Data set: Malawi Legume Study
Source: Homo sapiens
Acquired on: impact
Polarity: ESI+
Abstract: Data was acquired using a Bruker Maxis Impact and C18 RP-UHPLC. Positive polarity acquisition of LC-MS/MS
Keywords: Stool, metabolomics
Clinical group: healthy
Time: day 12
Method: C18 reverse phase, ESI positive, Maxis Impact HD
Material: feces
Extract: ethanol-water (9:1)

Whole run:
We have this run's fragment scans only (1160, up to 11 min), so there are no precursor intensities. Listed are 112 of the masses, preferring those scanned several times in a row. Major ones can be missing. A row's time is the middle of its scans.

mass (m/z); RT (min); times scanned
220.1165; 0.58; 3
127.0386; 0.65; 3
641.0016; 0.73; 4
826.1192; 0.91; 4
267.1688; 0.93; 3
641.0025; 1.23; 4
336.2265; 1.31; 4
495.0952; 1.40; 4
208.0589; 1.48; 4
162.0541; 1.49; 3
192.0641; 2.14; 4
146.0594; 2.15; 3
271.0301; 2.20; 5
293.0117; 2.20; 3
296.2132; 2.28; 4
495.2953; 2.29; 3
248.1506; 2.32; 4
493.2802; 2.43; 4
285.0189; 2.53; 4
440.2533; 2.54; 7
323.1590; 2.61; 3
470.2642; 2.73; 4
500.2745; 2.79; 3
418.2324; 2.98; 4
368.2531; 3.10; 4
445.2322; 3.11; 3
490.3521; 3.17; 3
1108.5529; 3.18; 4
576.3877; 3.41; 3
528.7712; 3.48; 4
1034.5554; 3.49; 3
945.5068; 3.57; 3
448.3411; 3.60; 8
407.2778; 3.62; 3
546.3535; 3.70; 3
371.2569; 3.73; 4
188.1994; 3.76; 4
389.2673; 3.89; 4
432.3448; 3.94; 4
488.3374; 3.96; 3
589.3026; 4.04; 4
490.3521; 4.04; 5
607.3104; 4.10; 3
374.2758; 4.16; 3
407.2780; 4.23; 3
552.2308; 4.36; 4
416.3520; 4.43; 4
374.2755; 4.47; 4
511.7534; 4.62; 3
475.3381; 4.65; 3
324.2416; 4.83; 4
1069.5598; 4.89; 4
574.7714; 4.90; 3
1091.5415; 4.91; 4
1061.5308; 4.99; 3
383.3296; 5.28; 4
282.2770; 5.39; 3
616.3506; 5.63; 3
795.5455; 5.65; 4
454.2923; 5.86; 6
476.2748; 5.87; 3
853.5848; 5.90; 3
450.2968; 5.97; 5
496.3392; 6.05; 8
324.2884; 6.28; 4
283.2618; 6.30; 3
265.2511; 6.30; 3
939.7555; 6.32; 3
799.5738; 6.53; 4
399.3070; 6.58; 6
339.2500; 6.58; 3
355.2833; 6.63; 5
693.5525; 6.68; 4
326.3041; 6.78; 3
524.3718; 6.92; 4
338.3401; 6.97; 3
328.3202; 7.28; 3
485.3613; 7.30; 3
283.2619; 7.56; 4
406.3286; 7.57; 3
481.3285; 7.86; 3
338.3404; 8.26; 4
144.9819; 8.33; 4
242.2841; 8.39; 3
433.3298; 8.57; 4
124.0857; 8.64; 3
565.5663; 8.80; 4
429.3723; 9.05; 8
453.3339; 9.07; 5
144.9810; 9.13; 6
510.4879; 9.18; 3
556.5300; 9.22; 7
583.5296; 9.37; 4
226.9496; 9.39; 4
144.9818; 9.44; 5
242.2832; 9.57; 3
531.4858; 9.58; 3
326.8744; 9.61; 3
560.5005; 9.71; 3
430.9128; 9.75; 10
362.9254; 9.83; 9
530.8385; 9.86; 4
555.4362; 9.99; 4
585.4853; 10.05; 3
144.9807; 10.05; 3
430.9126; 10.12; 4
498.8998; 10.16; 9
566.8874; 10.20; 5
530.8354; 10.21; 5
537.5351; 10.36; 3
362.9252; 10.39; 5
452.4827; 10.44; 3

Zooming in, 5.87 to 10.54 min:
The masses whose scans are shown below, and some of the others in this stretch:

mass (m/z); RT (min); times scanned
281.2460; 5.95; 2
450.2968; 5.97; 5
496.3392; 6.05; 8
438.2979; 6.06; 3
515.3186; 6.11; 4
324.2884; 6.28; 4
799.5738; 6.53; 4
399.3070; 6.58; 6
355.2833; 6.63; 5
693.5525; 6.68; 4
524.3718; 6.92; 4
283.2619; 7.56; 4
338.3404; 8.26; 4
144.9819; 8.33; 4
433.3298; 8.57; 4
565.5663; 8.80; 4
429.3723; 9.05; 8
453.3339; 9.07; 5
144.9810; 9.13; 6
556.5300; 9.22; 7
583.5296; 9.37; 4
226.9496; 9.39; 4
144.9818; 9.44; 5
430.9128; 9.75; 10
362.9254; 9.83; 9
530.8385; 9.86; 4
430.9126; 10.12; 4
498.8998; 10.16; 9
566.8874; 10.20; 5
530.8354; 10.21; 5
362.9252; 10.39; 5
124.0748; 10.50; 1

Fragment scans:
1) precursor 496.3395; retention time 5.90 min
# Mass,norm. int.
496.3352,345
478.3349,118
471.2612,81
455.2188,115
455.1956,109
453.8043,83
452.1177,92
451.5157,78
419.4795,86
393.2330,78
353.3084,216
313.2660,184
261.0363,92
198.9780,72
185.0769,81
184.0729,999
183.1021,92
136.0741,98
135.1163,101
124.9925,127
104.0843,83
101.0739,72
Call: Best ion formula, uncertain: C24H51NO7P+. Class: Glycerophospholipids.

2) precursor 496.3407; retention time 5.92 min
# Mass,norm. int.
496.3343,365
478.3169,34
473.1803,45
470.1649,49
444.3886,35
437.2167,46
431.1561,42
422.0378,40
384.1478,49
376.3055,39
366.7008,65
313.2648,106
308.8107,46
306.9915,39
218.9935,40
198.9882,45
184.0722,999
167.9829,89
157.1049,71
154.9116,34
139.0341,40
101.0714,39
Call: The ion is C24H51NO7P+. A better scan would help confirm this.

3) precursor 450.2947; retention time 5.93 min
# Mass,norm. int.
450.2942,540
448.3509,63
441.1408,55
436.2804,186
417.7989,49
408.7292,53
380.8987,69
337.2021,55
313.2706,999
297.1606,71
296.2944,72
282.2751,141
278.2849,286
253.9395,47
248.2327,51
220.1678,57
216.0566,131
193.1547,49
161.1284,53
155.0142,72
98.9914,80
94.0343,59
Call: Best ion formula, uncertain: C22H45NO6P+. A better scan would help confirm this.

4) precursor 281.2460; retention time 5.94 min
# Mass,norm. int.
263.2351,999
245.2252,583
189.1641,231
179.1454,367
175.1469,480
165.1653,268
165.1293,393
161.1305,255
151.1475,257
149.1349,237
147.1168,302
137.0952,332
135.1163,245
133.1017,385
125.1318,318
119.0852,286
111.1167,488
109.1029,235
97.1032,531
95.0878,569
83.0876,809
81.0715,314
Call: Precursor loses H2O to 263.2351, 2 H2O to 245.2252. The ion is C18H33O2+. A better scan would help confirm this. Much of the strong signal is not assigned to this ion.

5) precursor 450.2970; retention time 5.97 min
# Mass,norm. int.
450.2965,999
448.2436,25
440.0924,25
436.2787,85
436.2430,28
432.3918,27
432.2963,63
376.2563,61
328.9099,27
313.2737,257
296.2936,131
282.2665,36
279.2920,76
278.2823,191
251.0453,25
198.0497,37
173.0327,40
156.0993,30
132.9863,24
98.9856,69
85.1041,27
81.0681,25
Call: Tentatively the lipid LPE O-17:2 (C22H44NO6P, [M+H]+). A better scan would help confirm this.

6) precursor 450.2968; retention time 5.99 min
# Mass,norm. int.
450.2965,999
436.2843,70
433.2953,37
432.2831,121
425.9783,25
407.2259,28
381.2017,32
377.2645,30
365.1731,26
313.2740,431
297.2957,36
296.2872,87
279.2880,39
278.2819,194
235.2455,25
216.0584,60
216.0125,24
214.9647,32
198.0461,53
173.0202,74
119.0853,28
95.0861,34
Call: Tentatively the lipid LPE O-17:2 (C22H44NO6P, [M+H]+). A better scan would help confirm this.

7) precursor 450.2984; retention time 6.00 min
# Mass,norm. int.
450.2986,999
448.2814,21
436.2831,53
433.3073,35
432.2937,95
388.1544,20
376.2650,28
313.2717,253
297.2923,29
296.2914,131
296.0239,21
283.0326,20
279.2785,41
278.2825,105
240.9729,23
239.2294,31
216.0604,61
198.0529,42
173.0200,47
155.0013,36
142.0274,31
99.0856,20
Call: Best ion formula, uncertain: C29H40NO3+.

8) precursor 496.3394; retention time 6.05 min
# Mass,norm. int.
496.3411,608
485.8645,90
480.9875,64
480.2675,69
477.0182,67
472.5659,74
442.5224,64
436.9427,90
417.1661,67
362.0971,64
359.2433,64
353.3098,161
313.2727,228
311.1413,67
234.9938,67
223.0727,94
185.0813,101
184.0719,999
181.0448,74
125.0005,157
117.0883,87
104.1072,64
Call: Fragments: 313.2727 C19H37O3+, 185.0813 C9H13O4+, 184.0719 C5H15NO4P+. Lipid: LPC 16:0 (C24H50NO7P, [M+H]+).

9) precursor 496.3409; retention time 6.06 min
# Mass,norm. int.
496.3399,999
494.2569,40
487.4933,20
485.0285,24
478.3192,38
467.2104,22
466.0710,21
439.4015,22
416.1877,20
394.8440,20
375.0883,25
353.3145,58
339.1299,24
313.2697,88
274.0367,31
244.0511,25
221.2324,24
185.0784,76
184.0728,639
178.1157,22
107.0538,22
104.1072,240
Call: The ion is C24H51NO7P+. Class: Glycerophospholipids. A better scan would help confirm this.

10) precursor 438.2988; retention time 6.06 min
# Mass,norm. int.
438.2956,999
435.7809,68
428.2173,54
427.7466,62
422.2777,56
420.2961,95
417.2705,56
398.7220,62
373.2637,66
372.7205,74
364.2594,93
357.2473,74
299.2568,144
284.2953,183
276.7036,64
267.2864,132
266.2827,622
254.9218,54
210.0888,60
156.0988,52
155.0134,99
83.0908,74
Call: Tentatively the lipid LPE O-16:1 (C21H44NO6P, [M+H]+). A better scan would help confirm this.

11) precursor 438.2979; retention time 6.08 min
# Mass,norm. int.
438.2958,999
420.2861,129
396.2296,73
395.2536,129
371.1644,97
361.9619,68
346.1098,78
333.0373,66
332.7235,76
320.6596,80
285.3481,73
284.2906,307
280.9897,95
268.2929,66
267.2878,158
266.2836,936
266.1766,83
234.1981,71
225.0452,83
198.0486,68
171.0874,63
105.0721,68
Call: Tentatively the lipid LPE O-16:1 (C21H44NO6P, [M+H]+). A better scan would help confirm this.

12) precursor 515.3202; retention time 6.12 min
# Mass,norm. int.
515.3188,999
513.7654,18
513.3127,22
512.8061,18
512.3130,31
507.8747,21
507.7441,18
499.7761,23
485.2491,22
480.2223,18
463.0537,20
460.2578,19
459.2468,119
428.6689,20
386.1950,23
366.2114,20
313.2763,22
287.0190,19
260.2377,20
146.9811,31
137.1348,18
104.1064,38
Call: Fragments with one fitting formula: 104.1064 C5H14NO+. Formula: undetermined. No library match.

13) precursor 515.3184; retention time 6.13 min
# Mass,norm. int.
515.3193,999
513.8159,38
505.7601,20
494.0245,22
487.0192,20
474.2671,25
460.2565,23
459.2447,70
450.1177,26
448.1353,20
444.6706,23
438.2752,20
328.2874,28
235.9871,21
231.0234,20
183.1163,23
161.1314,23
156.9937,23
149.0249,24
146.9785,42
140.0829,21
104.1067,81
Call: Fragments with one fitting formula: 161.1314 C12H17+, 104.1067 C5H14NO+. Formula: undetermined. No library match.

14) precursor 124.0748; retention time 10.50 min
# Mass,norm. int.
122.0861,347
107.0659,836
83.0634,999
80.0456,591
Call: Best ion formula, uncertain: C7H10NO+.

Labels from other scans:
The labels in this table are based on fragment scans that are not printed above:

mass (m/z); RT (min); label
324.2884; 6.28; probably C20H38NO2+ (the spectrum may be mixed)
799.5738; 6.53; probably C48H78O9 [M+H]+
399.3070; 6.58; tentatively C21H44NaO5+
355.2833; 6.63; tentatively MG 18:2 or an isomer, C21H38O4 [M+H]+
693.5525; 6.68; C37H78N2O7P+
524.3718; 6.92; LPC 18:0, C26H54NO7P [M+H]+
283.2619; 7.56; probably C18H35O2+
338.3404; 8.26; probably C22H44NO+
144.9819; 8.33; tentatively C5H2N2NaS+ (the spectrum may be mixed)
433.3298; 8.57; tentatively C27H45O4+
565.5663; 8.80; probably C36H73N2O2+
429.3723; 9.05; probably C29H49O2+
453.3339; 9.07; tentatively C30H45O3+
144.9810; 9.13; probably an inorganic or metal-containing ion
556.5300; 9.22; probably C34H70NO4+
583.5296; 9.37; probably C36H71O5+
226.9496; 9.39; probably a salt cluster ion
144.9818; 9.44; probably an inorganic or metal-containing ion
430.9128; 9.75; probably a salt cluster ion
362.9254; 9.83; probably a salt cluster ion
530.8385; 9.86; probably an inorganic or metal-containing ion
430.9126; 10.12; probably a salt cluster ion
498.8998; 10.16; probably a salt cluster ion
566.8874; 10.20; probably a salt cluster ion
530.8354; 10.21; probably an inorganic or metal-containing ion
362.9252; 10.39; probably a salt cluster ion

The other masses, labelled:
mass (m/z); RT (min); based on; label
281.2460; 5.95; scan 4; probably C18H33O2+ (the spectrum may be mixed)
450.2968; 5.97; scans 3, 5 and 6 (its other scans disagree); tentatively LPE O-17:2, C22H44NO6P [M+H]+
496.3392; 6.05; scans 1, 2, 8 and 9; LPC 16:0, C24H50NO7P [M+H]+
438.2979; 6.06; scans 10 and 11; tentatively LPE O-16:1, C21H44NO6P [M+H]+
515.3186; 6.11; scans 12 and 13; unknown
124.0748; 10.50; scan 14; tentatively C7H10NO+